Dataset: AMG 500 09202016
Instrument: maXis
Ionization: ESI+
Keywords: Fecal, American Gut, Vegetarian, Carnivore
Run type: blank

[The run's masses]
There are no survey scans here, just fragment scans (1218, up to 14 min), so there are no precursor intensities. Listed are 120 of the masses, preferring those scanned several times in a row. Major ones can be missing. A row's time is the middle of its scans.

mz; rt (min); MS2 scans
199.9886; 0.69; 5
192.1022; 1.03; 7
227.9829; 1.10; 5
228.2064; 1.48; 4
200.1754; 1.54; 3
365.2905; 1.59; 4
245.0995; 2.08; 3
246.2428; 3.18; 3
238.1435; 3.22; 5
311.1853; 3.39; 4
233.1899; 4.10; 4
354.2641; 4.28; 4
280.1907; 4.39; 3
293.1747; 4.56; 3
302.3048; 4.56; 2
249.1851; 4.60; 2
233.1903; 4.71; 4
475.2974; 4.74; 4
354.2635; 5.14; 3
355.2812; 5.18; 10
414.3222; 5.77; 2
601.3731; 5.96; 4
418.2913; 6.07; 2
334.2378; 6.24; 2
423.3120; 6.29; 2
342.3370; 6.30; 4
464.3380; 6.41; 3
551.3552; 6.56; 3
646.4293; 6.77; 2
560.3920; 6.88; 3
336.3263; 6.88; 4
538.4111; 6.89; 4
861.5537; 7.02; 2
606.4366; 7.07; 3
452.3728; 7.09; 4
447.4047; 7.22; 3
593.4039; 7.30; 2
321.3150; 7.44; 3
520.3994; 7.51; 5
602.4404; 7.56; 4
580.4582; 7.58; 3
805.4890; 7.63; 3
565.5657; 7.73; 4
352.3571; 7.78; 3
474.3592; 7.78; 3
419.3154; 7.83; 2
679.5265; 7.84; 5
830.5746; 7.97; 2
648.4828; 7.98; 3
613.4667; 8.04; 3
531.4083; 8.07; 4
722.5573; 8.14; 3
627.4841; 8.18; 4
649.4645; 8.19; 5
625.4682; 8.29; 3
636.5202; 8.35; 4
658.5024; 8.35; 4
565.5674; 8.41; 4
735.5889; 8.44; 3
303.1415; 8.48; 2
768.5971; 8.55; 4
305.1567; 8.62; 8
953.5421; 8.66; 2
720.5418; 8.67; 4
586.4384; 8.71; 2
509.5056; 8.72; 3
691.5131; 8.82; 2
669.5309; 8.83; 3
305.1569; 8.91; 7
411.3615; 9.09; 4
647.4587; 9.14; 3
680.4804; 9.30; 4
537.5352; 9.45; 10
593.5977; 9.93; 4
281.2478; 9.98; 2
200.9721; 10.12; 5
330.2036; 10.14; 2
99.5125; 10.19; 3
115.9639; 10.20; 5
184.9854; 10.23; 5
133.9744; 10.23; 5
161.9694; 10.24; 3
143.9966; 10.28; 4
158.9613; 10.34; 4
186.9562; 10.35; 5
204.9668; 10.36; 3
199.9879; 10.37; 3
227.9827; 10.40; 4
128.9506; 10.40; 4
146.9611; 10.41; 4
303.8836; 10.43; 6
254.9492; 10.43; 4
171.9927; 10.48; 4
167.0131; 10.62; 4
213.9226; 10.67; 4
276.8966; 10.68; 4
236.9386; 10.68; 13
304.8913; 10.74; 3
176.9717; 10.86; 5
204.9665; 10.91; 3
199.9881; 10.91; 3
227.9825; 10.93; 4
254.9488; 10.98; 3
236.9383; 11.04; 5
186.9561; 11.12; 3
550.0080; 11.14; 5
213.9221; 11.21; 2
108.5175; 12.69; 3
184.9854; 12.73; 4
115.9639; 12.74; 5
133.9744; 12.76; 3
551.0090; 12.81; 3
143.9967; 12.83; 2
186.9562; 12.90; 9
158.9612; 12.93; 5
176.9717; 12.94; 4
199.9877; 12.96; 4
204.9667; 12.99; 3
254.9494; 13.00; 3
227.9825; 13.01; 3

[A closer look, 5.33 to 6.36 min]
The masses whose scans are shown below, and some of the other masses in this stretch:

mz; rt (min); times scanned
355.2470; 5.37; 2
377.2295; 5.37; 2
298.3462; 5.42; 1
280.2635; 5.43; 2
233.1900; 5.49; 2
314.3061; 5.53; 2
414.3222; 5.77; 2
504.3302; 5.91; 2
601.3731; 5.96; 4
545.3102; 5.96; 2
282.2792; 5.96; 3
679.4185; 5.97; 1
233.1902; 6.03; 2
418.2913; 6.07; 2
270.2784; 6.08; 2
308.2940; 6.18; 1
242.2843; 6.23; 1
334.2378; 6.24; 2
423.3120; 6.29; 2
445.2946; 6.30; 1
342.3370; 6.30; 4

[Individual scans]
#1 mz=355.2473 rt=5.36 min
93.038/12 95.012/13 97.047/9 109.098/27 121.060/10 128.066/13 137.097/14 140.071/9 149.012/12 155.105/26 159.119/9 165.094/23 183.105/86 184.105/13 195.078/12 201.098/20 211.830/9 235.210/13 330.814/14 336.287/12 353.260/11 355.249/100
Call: Not annotated.

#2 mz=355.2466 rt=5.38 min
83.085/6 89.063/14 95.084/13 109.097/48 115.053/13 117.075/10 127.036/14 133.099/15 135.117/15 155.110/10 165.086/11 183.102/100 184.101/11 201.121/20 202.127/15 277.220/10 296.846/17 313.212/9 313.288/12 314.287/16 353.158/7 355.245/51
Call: Not annotated.

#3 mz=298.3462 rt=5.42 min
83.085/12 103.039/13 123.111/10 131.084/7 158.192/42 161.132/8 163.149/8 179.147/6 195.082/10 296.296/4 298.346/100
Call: Best ion formula, uncertain: C20H44N+. This scan alone may not settle the call.

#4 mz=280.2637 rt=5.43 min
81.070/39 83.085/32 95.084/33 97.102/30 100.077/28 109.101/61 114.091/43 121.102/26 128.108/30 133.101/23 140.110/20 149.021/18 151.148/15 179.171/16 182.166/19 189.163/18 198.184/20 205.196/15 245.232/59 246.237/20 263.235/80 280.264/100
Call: Ion formula C18H34NO+; adduct and structure open.

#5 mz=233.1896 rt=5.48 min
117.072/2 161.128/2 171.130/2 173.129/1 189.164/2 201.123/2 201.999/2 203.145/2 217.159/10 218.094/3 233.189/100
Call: Best ion formula, uncertain: C16H25O+.

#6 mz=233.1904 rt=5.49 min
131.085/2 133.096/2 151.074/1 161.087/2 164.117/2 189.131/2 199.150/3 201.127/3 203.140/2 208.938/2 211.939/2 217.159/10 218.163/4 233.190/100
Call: Best ion formula, uncertain: C16H25O+.

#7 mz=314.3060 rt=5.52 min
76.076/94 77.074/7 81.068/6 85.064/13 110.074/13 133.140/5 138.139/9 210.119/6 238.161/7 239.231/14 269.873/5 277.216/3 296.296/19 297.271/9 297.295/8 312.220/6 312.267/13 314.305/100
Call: Tentatively R-Palmitoyl-(2-methyl) Ethanolamide, CCCCCCCCCCCCCCCC(=O)NCC(C)O or a related isomer (C19H39NO2, [M+H]+). Estimated probability 0.53.
Fragment ions: 314.305 C19H40NO2+ (precursor); 85.064 C5H9O+; 76.076 C3H10NO+
Candidates for C19H39NO2 [M+H]+, with the chance of each: 38% R-Palmitoyl-(2-methyl) Ethanolamide, CCCCCCCCCCCCCCCC(=O)NCC(C)O; 62% not listed

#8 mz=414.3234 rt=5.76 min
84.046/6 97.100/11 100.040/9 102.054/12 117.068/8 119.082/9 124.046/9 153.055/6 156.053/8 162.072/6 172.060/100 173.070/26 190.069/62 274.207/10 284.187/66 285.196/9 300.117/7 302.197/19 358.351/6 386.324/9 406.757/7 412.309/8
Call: No annotation.

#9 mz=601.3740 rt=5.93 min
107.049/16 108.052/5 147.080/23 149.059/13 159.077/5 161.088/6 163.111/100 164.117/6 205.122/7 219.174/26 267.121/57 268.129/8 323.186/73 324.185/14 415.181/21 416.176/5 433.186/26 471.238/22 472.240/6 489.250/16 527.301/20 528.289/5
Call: Best ion formula, uncertain: C35H53O8+. Estimated probability 0.63.
Fragment ions: 527.301 C31H43O7+; 489.250 C27H37O8+; 471.238 C27H35O7+; 433.186 C23H29O8+; 324.185 C25H24+•; 323.186 C18H27O5+; 267.121 C14H19O5+; 219.174 C15H23O+; 205.122 C13H17O2+; 163.111 C11H15O+; 149.059 C9H9O2+; 147.080 C10H11O+; 107.049 C7H7O+
Candidates for C35H52O8 [M+H]+, with the chance of each: 16% CC(C)(C)c1cc(CCC(=O)OCC(CO)(CO)COC(=O)CCc2cc(C(C)(C)C)c(O)c(C(C)(C)C)c2)ccc1O (in silico); 84% not listed

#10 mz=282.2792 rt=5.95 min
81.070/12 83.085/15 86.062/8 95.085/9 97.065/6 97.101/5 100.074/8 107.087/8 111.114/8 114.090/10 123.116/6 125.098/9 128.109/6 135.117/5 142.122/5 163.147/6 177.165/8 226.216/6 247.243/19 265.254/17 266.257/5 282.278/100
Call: Tentatively the lipid FA 18:1 amide (C18H35NO, [M+H]+).

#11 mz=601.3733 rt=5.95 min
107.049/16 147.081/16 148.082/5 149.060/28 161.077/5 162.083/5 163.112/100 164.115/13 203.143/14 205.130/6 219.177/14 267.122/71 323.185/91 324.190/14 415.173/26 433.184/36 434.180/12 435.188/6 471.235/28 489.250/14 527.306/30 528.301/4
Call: Best ion formula, uncertain: C35H53O8+. Estimated probability 0.63.
Fragment ions: 489.250 C27H37O8+; 471.235 C27H35O7+; 433.184 C23H29O8+; 415.173 C23H27O7+; 323.185 C18H27O5+; 267.122 C14H19O5+; 203.143 C14H19O+; 163.112 C11H15O+; 149.060 C9H9O2+; 147.081 C10H11O+; 107.049 C7H7O+
Candidates for C35H52O8 [M+H]+, with the chance of each: 16% CC(C)(C)c1cc(CCC(=O)OCC(CO)(CO)COC(=O)CCc2cc(C(C)(C)C)c(O)c(C(C)(C)C)c2)ccc1O (in silico); 84% not listed

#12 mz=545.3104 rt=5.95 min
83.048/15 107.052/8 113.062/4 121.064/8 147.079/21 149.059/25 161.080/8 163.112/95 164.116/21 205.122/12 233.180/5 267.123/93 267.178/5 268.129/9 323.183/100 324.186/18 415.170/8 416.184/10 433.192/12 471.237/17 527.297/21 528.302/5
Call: [M+H]+ of C31H44O8; best candidate, uncertain: CC(C)(C)c1cc(CCC(=O)OCC(CO)(CO)COC(=O)CCc2ccc(O)c(C(C)(C)C)c2)ccc1O. Estimated probability 0.69. Class: Benzene and substituted derivatives.
Fragment ions: 527.297 C31H43O7+; 471.237 C27H35O7+; 323.183 C18H27O5+; 267.178 C12H27O6+; 267.123 C14H19O5+; 205.122 C13H17O2+; 163.112 C11H15O+; 161.080 C7H13O4+; 149.059 C9H9O2+; 147.079 C10H11O+; 121.064 C8H9O+; 83.048 C5H7O+
Candidates for C31H44O8 [M+H]+, with the chance of each: 69% CC(C)(C)c1cc(CCC(=O)OCC(CO)(CO)COC(=O)CCc2ccc(O)c(C(C)(C)C)c2)ccc1O; 31% not listed

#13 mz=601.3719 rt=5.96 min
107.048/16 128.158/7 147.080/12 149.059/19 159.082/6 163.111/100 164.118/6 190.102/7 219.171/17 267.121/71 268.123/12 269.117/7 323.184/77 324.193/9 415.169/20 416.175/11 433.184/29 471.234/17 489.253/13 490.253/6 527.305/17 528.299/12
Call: Best ion formula, uncertain: C35H53O8+. Estimated probability 0.63.
Fragment ions: 471.234 C27H35O7+; 433.184 C23H29O8+; 323.184 C18H27O5+; 269.117 C17H17O3+; 267.121 C14H19O5+; 163.111 C11H15O+; 149.059 C9H9O2+; 147.080 C10H11O+; 107.048 C7H7O+
Candidates for C35H52O8 [M+H]+, with the chance of each: 16% CC(C)(C)c1cc(CCC(=O)OCC(CO)(CO)COC(=O)CCc2cc(C(C)(C)C)c(O)c(C(C)(C)C)c2)ccc1O (in silico); 84% not listed

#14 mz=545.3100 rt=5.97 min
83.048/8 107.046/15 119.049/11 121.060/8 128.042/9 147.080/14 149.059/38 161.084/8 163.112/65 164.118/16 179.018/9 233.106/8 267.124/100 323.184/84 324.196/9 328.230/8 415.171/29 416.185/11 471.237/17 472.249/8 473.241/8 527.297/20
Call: [M+H]+ of C31H44O8; best candidate, uncertain: CC(C)(C)c1cc(CCC(=O)OCC(CO)(CO)COC(=O)CCc2ccc(O)c(C(C)(C)C)c2)ccc1O. Estimated probability 0.68. Class: Benzene and substituted derivatives.
Fragment ions: 527.297 C31H43O7+; 471.237 C27H35O7+; 416.185 C23H28O7+•; 323.184 C18H27O5+; 267.124 C14H19O5+; 179.018 C5H7O7+; 163.112 C11H15O+; 149.059 C9H9O2+; 147.080 C10H11O+; 119.049 C8H7O+; 83.048 C5H7O+
Candidates for C31H44O8 [M+H]+, with the chance of each: 68% CC(C)(C)c1cc(CCC(=O)OCC(CO)(CO)COC(=O)CCc2ccc(O)c(C(C)(C)C)c2)ccc1O; 32% not listed

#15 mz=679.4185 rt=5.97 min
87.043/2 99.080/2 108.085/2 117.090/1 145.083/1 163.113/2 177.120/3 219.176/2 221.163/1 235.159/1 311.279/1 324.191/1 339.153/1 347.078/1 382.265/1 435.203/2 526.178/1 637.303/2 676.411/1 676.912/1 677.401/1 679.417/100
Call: Ion formula C39H60NaO8+; adduct and structure open. Another ion of the same compound would help confirm this.

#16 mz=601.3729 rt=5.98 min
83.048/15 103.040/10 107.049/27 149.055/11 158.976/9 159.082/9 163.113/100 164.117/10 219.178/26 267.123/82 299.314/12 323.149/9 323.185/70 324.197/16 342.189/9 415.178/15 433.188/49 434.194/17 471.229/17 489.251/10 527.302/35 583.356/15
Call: Ion C35H53O8+, likely [M+H]+ of C35H52O8; structure open. Estimated probability 0.74. Class: Benzene and substituted derivatives. This scan alone may not settle the call.
Fragment ions: 527.302 C31H43O7+; 434.194 C23H30O8+•; 433.188 C23H29O8+; 323.185 C18H27O5+; 323.149 C17H23O6+; 267.123 C14H19O5+; 107.049 C7H7O+

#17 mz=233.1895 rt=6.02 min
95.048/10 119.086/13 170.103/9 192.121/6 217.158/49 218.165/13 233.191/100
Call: Best ion formula, uncertain: C16H25O+. Estimated probability 0.86.
Fragment ions: 233.191 C16H25O+ (precursor); 218.165 C15H22O+•; 217.158 C15H21O+; 119.086 C9H11+

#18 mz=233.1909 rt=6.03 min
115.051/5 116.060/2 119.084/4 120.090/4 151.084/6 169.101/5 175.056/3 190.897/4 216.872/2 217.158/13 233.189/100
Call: Best ion formula, uncertain: C16H25O+. This scan alone may not settle the call.

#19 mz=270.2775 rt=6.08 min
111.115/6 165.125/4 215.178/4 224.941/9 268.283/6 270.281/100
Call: Best ion formula, uncertain: C17H36NO+. This scan alone may not settle the call.

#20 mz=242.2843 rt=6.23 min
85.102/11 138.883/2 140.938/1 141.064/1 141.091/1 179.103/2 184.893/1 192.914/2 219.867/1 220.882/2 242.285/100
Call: Ion formula C16H36N+; adduct and structure open.

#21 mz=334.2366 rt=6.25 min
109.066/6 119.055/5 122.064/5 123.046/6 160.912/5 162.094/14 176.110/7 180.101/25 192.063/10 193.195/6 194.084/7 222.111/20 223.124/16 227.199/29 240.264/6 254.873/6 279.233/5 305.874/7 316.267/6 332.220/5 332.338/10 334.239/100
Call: Tentative formulas, best first: C20H32NO3+ 0.35.

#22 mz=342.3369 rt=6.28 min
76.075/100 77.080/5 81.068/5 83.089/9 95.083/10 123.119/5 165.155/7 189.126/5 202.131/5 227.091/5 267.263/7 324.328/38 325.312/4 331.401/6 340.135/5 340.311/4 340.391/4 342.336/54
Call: Ion C21H44NO2+, likely [M+H]+ of C21H43NO2; structure open. This scan alone may not settle the call. Estimated probability 0.84.
Fragment ions: 342.336 C21H44NO2+ (precursor); 324.328 C21H42NO+; 76.075 C3H10NO+
Candidates for C21H43NO2 [M+H]+, with the chance of each: 13% N-(3-hydroxypropyl)octadecanamide, CCCCCCCCCCCCCCCCCC(=O)NCCCO; 3% NAE 19:0, CCCCCCCCCCCCCCCCCCC(=O)NCCO; 84% not listed

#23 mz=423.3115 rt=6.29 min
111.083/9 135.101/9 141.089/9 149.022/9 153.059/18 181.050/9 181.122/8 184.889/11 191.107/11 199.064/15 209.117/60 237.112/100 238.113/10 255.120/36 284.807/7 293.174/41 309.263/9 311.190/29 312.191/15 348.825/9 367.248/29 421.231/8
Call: Tentative formulas, best first: C25H43O5+ 0.53. Top candidate: [M+H]+ of C25H42O5. If C25H43O5+: assigned ions: 367.248 C21H35O5+, 293.174 C17H25O4+, 237.112 C13H17O4+, 209.117 C12H17O3+, 191.107 C12H15O2+, 181.122 C11H17O2+, 181.050 C9H9O4+, 135.101 C6H15O3+. Neutral losses: C4H8 to 367.248.

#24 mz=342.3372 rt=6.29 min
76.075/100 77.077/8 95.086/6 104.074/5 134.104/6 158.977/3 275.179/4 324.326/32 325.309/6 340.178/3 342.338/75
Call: Tentatively N-(2-hydroxypropyl)octadecanamide, CCCCCCCCCCCCCCCCCC(=O)NCC(C)O or a related isomer (C21H43NO2, [M+H]+). Estimated probability 0.56. Class: Fatty Acyls.
Fragment ions: 342.338 C21H44NO2+ (precursor); 325.309 C21H41O2+; 324.326 C21H42NO+; 95.086 C7H11+; 76.075 C3H10NO+

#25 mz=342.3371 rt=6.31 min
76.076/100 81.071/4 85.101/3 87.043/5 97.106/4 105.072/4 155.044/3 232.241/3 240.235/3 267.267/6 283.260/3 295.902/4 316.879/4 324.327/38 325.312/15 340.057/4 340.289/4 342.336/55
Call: Ion C21H44NO2+, likely [M+H]+ of C21H43NO2; structure open. This scan alone may not settle the call. Estimated probability 0.83.
Fragment ions: 342.336 C21H44NO2+ (precursor); 324.327 C21H42NO+; 267.267 C18H35O+; 87.043 C4H7O2+; 76.076 C3H10NO+
Candidates for C21H43NO2 [M+H]+, with the chance of each: 13% N-(3-hydroxypropyl)octadecanamide, CCCCCCCCCCCCCCCCCC(=O)NCCCO; 3% NAE 19:0, CCCCCCCCCCCCCCCCCCC(=O)NCCO; 84% not listed

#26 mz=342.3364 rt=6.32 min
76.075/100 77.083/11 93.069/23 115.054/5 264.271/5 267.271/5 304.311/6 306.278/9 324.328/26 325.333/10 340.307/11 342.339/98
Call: Ion C21H44NO2+, likely [M+H]+ of C21H43NO2; structure open. This scan alone may not settle the call. Estimated probability 0.82.
Fragment ions: 342.339 C21H44NO2+ (precursor); 93.069 C7H9+; 76.075 C3H10NO+
Candidates for C21H43NO2 [M+H]+, with the chance of each: 12% N-(3-hydroxypropyl)octadecanamide, CCCCCCCCCCCCCCCCCC(=O)NCCCO; 3% NAE 19:0, CCCCCCCCCCCCCCCCCCC(=O)NCCO; 85% not listed

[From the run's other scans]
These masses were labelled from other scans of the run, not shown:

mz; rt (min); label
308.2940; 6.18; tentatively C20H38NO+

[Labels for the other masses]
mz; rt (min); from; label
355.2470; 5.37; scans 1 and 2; unknown
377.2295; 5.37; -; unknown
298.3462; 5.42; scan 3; tentatively C20H44N+
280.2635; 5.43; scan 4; probably C18H34NO+
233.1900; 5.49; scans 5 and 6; tentatively C16H25O+
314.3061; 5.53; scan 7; tentatively R-Palmitoyl-(2-methyl) Ethanolamide or an isomer, C19H39NO2 [M+H]+
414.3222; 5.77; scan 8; unknown
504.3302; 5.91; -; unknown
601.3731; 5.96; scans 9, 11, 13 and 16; probably C35H52O8 [M+H]+
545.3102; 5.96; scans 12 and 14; tentatively CC(C)(C)c1cc(CCC(=O)OCC(CO)(CO)COC(=O)CCc2ccc(O)c(C(C)(C)C)c2)ccc1O, C31H44O8 [M+H]+, usually a lab contaminant
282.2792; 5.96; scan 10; tentatively FA 18:1 amide, C18H35NO [M+H]+, usually a lab contaminant
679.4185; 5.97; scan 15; probably C39H60NaO8+
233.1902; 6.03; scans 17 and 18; tentatively C16H25O+
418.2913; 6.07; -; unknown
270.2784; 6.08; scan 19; tentatively C17H36NO+
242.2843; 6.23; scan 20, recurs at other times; probably C16H36N+ (perhaps background, or a peak's tail)
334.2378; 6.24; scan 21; unknown
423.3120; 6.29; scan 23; unknown
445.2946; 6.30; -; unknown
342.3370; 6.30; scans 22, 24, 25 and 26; tentatively N-(2-hydroxypropyl)octadecanamide or an isomer, C21H43NO2 [M+H]+